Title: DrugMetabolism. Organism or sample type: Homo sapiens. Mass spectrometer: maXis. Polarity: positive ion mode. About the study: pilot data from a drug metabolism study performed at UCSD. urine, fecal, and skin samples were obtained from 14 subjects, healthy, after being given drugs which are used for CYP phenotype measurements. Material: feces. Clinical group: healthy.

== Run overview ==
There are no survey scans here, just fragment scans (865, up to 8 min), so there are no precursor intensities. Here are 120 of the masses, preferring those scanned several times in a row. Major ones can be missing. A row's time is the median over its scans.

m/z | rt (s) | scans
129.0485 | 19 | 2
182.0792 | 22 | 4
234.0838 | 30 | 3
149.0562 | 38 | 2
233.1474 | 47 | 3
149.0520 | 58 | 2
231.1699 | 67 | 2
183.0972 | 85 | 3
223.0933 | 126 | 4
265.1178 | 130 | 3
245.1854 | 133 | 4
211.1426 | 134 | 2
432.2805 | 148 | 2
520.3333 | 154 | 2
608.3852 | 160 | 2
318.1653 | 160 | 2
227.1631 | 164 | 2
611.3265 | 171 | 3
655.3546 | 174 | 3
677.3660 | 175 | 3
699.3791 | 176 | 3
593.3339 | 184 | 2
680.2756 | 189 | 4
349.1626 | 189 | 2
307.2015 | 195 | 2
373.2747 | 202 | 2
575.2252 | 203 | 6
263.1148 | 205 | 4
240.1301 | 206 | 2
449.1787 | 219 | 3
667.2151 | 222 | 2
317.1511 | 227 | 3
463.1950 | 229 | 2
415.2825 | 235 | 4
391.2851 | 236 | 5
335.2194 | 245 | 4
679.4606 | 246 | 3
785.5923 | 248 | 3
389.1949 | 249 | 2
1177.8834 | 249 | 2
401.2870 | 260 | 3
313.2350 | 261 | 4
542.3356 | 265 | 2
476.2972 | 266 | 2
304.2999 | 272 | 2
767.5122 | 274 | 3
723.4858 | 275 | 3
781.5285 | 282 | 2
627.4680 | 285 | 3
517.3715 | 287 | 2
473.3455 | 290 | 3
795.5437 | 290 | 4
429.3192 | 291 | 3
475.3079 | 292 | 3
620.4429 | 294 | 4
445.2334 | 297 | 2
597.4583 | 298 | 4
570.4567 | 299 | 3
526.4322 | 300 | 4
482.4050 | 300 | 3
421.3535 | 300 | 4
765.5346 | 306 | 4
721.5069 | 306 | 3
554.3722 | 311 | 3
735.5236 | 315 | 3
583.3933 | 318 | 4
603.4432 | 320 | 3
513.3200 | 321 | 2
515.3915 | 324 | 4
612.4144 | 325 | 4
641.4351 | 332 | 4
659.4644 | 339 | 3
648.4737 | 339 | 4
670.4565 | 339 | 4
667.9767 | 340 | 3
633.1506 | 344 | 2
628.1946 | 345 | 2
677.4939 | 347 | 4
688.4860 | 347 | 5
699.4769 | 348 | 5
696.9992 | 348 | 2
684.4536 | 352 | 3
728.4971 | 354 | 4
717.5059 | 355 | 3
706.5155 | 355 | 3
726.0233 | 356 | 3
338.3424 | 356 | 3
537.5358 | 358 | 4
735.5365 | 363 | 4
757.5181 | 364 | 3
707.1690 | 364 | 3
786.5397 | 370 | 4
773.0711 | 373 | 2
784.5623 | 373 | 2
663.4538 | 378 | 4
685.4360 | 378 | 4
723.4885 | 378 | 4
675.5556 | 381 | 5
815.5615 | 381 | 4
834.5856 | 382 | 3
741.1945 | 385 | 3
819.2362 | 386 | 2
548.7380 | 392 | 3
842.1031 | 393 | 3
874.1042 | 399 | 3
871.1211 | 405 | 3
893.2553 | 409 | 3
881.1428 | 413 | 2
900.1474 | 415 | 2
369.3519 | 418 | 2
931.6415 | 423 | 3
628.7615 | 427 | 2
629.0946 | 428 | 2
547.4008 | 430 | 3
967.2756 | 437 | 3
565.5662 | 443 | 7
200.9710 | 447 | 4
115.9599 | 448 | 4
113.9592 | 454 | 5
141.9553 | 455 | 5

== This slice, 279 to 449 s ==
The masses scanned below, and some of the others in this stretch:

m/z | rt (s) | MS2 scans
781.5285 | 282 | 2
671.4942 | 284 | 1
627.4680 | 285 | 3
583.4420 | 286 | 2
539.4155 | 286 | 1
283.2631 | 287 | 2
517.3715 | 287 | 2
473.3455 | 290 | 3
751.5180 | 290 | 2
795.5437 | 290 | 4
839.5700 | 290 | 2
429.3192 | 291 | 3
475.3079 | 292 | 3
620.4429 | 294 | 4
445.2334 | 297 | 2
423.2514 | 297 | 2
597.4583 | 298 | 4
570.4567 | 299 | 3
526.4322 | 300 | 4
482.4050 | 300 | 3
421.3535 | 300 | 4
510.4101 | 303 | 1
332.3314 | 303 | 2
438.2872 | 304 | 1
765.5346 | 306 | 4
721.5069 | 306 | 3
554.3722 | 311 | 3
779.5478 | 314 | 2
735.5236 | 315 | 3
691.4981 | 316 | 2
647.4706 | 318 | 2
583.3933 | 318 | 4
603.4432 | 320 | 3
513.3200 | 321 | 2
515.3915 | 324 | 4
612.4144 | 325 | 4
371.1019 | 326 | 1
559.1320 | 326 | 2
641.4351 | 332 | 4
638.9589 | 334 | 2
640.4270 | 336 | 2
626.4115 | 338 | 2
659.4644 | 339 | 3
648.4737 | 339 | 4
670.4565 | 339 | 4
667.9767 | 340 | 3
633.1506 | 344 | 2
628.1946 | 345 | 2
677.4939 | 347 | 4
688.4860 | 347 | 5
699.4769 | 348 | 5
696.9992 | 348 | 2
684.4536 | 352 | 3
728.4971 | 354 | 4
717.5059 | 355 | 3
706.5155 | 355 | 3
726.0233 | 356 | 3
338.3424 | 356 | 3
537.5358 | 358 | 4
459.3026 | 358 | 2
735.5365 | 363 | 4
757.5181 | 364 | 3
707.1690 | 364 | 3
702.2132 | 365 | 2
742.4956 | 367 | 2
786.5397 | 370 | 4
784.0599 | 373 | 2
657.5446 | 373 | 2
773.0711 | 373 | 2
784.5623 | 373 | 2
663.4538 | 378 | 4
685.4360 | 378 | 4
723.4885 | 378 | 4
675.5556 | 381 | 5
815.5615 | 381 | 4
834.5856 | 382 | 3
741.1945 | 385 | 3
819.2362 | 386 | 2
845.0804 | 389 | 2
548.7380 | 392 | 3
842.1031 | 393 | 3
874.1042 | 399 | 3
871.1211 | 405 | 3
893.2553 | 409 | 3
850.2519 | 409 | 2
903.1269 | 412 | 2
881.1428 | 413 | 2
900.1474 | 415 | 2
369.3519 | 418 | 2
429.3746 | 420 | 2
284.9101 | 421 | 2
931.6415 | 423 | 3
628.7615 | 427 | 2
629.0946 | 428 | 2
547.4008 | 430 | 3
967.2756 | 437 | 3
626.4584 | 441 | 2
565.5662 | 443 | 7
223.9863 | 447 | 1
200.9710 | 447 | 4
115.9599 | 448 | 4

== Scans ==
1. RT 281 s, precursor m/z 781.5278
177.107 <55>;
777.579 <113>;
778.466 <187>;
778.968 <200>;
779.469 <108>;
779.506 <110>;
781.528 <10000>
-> Tentative composition C38H78NaO14+. Another ion of the same compound would help confirm this.

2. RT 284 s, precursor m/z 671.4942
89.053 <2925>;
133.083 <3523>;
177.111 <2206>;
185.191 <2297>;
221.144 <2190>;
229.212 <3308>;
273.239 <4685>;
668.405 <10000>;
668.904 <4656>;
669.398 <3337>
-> Tentative composition C34H71O12+. This scan alone may not settle the call. Some main peaks are unassigned, so the spectrum may be mixed.

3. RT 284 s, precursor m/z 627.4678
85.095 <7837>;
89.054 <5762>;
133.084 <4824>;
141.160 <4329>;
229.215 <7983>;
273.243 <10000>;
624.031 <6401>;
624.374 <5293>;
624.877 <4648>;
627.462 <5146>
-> Ion C32H67O11+, likely [M+H]+ of C32H66O11; structure open. Some main peaks are unassigned, so the spectrum may be mixed.

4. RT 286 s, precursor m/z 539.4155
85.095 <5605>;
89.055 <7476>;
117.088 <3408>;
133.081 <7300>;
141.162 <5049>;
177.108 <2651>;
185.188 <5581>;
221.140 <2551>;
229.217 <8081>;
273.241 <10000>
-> Ion C28H59O9+, likely [M+H]+ of C28H58O9; structure open. Some main peaks are unassigned, so the spectrum may be mixed.

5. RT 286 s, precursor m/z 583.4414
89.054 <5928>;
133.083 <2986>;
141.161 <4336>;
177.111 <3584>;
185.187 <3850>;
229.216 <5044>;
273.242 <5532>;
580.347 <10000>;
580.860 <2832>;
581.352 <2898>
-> Tentative composition C30H63O10+. Some main peaks are unassigned, so the spectrum may be mixed.

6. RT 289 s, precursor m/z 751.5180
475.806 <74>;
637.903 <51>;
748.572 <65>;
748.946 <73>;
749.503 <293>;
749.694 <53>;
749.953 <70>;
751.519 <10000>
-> The ion is C37H76NaO13+. Another ion of the same compound would help confirm this.

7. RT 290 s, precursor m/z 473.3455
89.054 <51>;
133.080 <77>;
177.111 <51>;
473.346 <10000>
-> Tentative composition C26H49O7+.

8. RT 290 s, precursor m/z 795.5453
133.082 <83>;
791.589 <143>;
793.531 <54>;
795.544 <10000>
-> Tentative composition C39H80NaO14+. Another ion of the same compound would help confirm this.

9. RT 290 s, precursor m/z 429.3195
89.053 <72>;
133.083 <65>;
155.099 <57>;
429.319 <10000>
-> The ion is C24H45O6+. This scan alone may not settle the call.

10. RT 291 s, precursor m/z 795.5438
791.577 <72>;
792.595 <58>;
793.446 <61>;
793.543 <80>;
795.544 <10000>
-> Tentative composition C39H80NaO14+. Another ion of the same compound would help confirm this.

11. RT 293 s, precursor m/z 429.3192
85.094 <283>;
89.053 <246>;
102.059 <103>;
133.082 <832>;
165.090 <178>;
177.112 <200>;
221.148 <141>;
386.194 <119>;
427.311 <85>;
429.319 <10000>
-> Tentative composition C24H45O6+. This scan alone may not settle the call.

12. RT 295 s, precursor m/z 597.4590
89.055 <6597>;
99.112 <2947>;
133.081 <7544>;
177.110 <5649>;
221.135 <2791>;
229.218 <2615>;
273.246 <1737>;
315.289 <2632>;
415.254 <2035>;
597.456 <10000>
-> Tentative composition C31H65O10+. This scan alone may not settle the call. Some main peaks are unassigned, so the spectrum may be mixed.

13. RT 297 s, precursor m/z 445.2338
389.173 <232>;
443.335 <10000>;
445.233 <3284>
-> The ion is C20H39NaO7P+. Another ion of the same compound would help confirm this. Some main peaks are unassigned, so the spectrum may be mixed.

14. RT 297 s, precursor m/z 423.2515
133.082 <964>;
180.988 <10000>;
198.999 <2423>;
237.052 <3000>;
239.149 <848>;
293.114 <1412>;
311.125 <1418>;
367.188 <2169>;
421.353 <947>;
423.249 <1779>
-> [M+H]+ of C20H39O7P, probably dibutyl 2-dibutoxyphosphorylbutanedioate, CCCCOC(=O)CC(C(=O)OCCCC)P(=O)(OCCCC)OCCCC.
Structure candidates for C20H39O7P [M+H]+, most likely first:
- dibutyl 2-dibutoxyphosphorylbutanedioate, CCCCOC(=O)CC(C(=O)OCCCC)P(=O)(OCCCC)OCCCC, p=0.76
- not listed, p=0.24
Assigned peaks:
- 180.988 C4H6O6P+
- 198.999 C4H8O7P+
- 237.052 C8H14O6P+
- 293.114 C12H22O6P+
- 311.125 C12H24O7P+
- 367.188 C16H32O7P+ loss of C4H8
- 423.249 C20H40O7P+ precursor

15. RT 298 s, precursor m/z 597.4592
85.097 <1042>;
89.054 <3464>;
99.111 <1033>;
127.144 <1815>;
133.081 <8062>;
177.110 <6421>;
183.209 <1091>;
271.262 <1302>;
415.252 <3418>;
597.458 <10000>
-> Ion C31H65O10+, likely [M+H]+ of C31H64O10; structure open.

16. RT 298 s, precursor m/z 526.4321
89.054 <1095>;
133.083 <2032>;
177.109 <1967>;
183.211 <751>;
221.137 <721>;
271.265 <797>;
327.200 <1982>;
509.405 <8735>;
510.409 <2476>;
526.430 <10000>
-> Ion C27H60NO8+, likely [M+NH4]+ of C27H56O8; structure open. Class: Organooxygen compounds. This scan alone may not settle the call.
Structure candidates for C27H56O8 [M+NH4]+, most likely first:
- CCCCCCCCCCCCCOCCOCCOCCOCCOCCOCCOCCO, p=0.19
- CC(C)CCCCCCCCCCOCCOCCOCCOCCOCCOCCOCCO, p=0.12
- not listed, p=0.69
Assigned peaks:
- 183.211 C13H27+
- 327.200 C14H31O8+
- 509.405 C27H57O8+ loss of NH3
- 526.430 C27H60NO8+ precursor

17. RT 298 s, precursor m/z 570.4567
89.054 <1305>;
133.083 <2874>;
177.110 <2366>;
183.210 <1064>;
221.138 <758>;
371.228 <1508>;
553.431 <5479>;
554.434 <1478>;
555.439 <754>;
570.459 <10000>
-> Ion C29H64NO9+, likely [M+NH4]+ of C29H60O9; structure open. Class: Organooxygen compounds. This scan alone may not settle the call.
Structure candidates for C29H60O9 [M+NH4]+, most likely first:
- CCCCCCCCCCCCCOCCOCCOCCOCCOCCOCCOCCOCCO, p=0.25
- CC(C)CCCCCCCCCCOCCOCCOCCOCCOCCOCCOCCOCCO, p=0.09
- not listed, p=0.66
Assigned peaks:
- 177.110 C8H17O4+
- 183.210 C13H27+
- 221.138 C10H21O5+
- 371.228 C16H35O9+
- 553.431 C29H61O9+ loss of NH3
- 570.459 C29H64NO9+ precursor

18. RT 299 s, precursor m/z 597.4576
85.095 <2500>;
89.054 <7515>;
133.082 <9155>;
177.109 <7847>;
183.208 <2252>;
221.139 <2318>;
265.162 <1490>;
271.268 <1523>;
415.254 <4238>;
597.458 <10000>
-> Ion C31H65O10+, likely [M+H]+ of C31H64O10; structure open. Some main peaks are unassigned, so the spectrum may be mixed.

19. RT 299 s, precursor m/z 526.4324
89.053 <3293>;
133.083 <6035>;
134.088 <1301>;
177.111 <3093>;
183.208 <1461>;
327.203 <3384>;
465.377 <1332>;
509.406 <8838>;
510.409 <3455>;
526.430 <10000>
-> The ion is C27H60NO8+. This scan alone may not settle the call.

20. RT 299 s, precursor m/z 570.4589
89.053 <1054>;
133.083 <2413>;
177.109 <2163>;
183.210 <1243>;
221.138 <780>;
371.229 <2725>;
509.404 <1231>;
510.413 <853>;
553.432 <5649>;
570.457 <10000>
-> Ion C29H64NO9+, likely [M+NH4]+ of C29H60O9; structure open. Class: Organooxygen compounds. This scan alone may not settle the call.
Structure candidates for C29H60O9 [M+NH4]+, most likely first:
- CCCCCCCCCCCCCOCCOCCOCCOCCOCCOCCOCCOCCO, p=0.25
- CC(C)CCCCCCCCCCOCCOCCOCCOCCOCCOCCOCCOCCO, p=0.09
- not listed, p=0.66
Assigned peaks:
- 183.210 C13H27+
- 221.138 C10H21O5+
- 371.229 C16H35O9+
- 509.404 C27H57O8+ loss of C2H7NO
- 553.432 C29H61O9+ loss of NH3
- 570.457 C29H64NO9+ precursor

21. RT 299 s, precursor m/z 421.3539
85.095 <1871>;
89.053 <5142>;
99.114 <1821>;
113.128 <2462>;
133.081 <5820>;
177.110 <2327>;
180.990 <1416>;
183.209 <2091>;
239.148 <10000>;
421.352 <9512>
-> Tentative composition C23H49O6+.

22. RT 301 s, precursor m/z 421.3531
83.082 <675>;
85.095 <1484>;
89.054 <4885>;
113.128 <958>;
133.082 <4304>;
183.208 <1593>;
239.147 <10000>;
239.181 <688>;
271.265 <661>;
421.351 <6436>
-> Ion C23H49O6+, likely [M+H]+ of C23H48O6; structure open.

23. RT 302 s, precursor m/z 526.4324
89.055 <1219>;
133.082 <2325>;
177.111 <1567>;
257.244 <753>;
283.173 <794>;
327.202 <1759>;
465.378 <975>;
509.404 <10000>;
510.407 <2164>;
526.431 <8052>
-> Ion C27H60NO8+, likely [M+NH4]+ of C27H56O8; structure open. Class: Organooxygen compounds.
Structure candidates for C27H56O8 [M+NH4]+, most likely first:
- CCCCCCCCCCCCCOCCOCCOCCOCCOCCOCCOCCO, p=0.23
- CC(C)CCCCCCCCCCOCCOCCOCCOCCOCCOCCOCCO, p=0.16
- not listed, p=0.61
Assigned peaks:
- 257.244 C16H33O2+
- 283.173 C12H27O7+
- 327.202 C14H31O8+
- 465.378 C25H53O7+ loss of C2H7NO
- 509.404 C27H57O8+ loss of NH3
- 526.431 C27H60NO8+ precursor

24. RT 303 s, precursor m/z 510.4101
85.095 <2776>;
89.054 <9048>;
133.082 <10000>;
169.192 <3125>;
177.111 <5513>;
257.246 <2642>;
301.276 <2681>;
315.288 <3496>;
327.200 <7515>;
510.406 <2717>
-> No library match. No formula scored well.

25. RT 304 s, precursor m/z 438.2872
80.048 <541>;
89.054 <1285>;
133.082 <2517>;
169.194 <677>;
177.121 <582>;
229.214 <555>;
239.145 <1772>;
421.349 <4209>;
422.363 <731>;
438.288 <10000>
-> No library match. No formula scored well. Low-mass fragments fit 169.194 C12H25+.

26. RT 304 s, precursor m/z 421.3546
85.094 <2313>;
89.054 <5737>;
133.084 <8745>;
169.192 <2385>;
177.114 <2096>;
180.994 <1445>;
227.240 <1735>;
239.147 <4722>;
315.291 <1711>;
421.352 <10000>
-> Tentative composition C23H49O6+. This scan alone may not settle the call.

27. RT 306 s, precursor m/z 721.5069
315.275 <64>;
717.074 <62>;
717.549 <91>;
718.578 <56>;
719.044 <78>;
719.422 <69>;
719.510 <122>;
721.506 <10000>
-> Tentative composition C36H74NaO12+. Another ion of the same compound would help confirm this.

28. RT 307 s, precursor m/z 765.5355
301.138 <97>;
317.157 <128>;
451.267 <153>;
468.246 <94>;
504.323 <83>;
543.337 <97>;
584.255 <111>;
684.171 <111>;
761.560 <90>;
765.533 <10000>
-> Tentative composition C42H79NaO8P+. Another ion of the same compound would help confirm this.

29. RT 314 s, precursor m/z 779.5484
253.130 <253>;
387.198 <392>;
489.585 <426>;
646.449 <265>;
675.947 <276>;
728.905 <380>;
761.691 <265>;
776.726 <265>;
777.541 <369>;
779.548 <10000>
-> Tentative composition C46H76NaO8+. This scan alone may not settle the call.

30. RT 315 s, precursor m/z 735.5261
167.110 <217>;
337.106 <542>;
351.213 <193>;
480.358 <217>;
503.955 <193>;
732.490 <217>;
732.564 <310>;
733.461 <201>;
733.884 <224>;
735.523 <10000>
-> Tentative composition C37H76NaO12+. Another ion of the same compound would help confirm this.

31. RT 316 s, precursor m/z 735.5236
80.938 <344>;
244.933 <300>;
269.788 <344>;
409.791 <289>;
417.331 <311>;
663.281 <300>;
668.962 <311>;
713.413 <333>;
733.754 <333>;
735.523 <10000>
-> Tentative composition C37H76NaO12+. Another ion of the same compound would help confirm this.

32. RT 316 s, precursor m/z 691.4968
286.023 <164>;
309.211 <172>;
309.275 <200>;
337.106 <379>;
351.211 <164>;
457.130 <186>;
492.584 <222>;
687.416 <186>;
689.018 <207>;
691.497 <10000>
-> Tentative composition C35H72NaO11+. Another ion of the same compound would help confirm this.

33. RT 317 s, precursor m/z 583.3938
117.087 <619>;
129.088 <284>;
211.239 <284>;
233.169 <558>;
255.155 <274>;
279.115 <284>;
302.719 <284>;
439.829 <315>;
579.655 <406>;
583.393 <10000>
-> Tentative composition C34H56NaO6+. Another ion of the same compound would help confirm this.

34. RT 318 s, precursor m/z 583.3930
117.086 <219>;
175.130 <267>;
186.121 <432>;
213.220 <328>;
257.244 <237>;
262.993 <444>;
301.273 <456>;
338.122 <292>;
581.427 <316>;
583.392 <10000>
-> Tentative composition C34H56NaO6+. Another ion of the same compound would help confirm this.

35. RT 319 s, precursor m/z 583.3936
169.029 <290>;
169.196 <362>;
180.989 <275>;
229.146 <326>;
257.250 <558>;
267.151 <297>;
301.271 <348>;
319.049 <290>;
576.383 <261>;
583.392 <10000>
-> Tentative composition C34H56NaO6+. Another ion of the same compound would help confirm this.

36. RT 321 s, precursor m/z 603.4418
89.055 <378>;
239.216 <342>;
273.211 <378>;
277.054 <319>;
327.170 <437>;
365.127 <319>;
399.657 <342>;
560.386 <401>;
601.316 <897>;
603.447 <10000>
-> Tentative composition C31H64NaO9+. Another ion of the same compound would help confirm this.

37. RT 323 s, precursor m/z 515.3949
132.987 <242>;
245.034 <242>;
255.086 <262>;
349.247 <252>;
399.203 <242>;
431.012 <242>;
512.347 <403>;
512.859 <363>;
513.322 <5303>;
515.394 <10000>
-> Tentative composition C27H56NaO7+. Another ion of the same compound would help confirm this.

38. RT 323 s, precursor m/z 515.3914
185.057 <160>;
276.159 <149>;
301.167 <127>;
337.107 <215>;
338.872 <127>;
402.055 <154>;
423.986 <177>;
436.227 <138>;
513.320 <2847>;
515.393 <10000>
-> The ion is C27H56NaO7+. Another ion of the same compound would help confirm this.

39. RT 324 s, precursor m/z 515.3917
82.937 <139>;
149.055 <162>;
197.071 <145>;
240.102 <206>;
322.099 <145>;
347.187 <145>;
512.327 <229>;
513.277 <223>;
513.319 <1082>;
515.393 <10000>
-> The ion is C27H56NaO7+. Another ion of the same compound would help confirm this.

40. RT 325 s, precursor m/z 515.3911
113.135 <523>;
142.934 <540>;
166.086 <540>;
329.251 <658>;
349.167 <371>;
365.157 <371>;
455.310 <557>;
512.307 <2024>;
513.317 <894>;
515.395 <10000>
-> Tentative composition C27H56NaO7+. Another ion of the same compound would help confirm this.

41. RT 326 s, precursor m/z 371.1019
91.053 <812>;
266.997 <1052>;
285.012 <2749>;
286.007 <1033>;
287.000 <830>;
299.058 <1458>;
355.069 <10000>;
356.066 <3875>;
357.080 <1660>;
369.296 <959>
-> Reads as siloxane background ion.

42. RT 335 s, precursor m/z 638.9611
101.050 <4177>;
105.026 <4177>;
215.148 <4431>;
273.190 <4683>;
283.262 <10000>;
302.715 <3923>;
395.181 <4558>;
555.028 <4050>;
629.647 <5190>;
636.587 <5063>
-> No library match. No formula scored well.

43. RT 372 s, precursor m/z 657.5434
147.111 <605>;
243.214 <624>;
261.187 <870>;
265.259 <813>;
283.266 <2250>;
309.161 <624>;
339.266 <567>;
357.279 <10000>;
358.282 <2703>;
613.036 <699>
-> Likely CCCCCCCCC=CCCCCCCCC(=O)OC1CCC2(C)C(CCC3C2CC(O)C2(C)C(C(C)CCC(=O)O)CCC32)C1 or a close isomer (C42H72O5, [M+H]+). Class: Steroids and steroid derivatives.
Structure candidates for C42H72O5 [M+H]+, most likely first:
- CCCCCCCCC=CCCCCCCCC(=O)OC1CCC2(C)C(CCC3C2CC(O)C2(C)C(C(C)CCC(=O)O)CCC32)C1, p=0.45
- CCCCCCCCC=CCCCCCCCC(=O)OC1CCC2(C)C(C1)CC(O)C1C2CCC2(C)C(C(C)CCC(=O)O)CCC12 (in silico), p=0.06
- not listed, p=0.49
Assigned peaks:
- 261.187 C17H25O2+
- 339.266 C24H35O+
- 357.279 C24H37O2+

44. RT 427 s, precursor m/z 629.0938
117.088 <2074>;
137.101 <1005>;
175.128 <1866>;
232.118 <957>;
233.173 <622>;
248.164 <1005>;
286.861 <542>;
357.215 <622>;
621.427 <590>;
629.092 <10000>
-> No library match. No formula scored well.

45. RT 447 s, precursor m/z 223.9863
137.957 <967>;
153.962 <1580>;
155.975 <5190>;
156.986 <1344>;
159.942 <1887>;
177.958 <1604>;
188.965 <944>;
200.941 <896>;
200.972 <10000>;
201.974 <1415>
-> Reads as inorganic or metal-containing ion.

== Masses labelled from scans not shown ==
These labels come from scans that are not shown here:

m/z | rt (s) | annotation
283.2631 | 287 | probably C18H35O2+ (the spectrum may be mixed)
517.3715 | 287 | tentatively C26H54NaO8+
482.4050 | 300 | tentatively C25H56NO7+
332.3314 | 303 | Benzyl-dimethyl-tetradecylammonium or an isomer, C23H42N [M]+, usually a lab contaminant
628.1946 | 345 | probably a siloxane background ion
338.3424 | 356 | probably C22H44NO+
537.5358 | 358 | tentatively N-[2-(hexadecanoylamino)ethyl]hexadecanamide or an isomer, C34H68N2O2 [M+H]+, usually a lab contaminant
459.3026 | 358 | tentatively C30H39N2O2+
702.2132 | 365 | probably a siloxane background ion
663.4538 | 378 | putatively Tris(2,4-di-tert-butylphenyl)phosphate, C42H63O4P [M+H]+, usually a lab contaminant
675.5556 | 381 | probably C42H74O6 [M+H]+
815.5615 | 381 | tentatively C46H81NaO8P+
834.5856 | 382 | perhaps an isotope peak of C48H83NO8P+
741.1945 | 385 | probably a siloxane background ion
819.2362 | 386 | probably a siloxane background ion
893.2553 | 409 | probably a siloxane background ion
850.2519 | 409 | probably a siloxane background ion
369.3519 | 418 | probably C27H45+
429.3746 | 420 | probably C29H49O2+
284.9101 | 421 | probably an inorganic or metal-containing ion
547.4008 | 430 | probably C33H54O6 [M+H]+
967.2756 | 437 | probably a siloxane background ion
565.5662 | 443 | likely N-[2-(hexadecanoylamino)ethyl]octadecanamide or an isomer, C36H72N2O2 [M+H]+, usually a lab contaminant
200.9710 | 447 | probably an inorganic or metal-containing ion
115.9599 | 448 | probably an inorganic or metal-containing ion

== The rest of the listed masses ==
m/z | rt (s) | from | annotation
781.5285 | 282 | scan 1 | tentatively C38H78NaO14+
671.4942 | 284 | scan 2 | tentatively C34H71O12+ (the spectrum may be mixed)
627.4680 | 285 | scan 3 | probably C32H66O11 [M+H]+ (the spectrum may be mixed)
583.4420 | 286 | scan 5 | tentatively C30H63O10+ (the spectrum may be mixed)
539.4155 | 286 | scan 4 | probably C28H58O9 [M+H]+ (the spectrum may be mixed)
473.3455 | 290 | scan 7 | tentatively C26H49O7+
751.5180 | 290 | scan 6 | probably C37H76NaO13+
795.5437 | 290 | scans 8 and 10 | tentatively C39H80NaO14+
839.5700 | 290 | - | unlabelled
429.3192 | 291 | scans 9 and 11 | probably C24H45O6+
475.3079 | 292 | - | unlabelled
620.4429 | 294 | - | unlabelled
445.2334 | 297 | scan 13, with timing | probably [M+Na]+ of the molecule that gives 423.2514 (likely dibutyl 2-dibutoxyphosphorylbutanedioate), usually a lab contaminant
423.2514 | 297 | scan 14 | likely dibutyl 2-dibutoxyphosphorylbutanedioate, C20H39O7P [M+H]+, usually a lab contaminant
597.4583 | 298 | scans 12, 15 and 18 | probably C31H64O10 [M+H]+
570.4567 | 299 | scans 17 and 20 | probably C29H60O9 [M+NH4]+
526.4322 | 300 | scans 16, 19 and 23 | probably C27H56O8 [M+NH4]+
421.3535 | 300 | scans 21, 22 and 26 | probably C23H48O6 [M+H]+
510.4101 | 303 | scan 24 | unlabelled
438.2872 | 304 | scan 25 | unlabelled
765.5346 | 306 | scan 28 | tentatively C42H79NaO8P+
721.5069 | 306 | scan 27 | tentatively C36H74NaO12+
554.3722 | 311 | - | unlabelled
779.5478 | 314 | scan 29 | tentatively C46H76NaO8+, in a PEG-type series, so probably a contaminant
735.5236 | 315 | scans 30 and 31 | tentatively C37H76NaO12+, in a PEG-type series, so probably a contaminant
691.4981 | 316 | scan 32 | tentatively C35H72NaO11+, in a PEG-type series, so probably a contaminant
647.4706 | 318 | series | likely an ethoxylated polymer, one of a series with steps of C2H4O
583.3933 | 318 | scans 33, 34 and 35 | tentatively C34H56NaO6+
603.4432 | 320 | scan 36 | tentatively C31H64NaO9+, in a PEG-type series, so probably a contaminant
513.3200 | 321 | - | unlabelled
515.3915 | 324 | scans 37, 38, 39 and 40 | tentatively C27H56NaO7+, in a PEG-type series, so probably a contaminant
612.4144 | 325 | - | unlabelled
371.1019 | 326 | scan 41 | probably a siloxane background ion
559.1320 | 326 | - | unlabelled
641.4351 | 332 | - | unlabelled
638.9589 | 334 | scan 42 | unlabelled
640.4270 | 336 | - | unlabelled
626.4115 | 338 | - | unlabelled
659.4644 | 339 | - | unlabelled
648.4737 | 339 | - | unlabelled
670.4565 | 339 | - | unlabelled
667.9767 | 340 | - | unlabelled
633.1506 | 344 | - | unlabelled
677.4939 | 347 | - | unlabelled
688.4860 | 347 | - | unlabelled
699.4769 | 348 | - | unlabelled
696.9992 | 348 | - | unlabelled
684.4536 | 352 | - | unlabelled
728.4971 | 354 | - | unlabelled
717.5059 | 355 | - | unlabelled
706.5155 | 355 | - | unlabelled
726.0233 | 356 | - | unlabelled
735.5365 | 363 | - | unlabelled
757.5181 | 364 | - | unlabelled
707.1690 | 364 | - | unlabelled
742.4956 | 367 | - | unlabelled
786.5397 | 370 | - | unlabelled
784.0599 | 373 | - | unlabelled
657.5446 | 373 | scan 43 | likely CCCCCCCCC=CCCCCCCCC(=O)OC1CCC2(C)C(CCC3C2CC(O)C2(C)C(C(C)CCC(=O)O)CCC32)C1 or an isomer, C42H72O5 [M+H]+
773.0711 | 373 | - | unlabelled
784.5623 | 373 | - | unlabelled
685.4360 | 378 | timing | probably [M+Na]+ of the molecule that gives 663.4538 (putatively Tris(2,4-di-tert-butylphenyl)phosphate), usually a lab contaminant
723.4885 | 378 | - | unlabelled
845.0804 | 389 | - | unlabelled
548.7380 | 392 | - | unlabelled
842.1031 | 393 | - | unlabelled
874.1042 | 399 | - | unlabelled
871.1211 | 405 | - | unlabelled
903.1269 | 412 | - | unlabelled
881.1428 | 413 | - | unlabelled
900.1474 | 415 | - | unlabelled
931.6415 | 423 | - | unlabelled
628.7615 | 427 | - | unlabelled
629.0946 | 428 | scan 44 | unlabelled
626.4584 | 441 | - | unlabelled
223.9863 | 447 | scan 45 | probably an inorganic or metal-containing ion

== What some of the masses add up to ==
- At 297 s, 2 masses probably come from one molecule, likely dibutyl 2-dibutoxyphosphorylbutanedioate (C20H39O7P), usually a lab contaminant: 423.2514 [M+H]+ and 445.2334 [M+Na]+.
- At 378 s, 2 masses probably come from one molecule, putatively Tris(2,4-di-tert-butylphenyl)phosphate (C42H63O4P), usually a lab contaminant: 663.4538 [M+H]+ and 685.4360 [M+Na]+.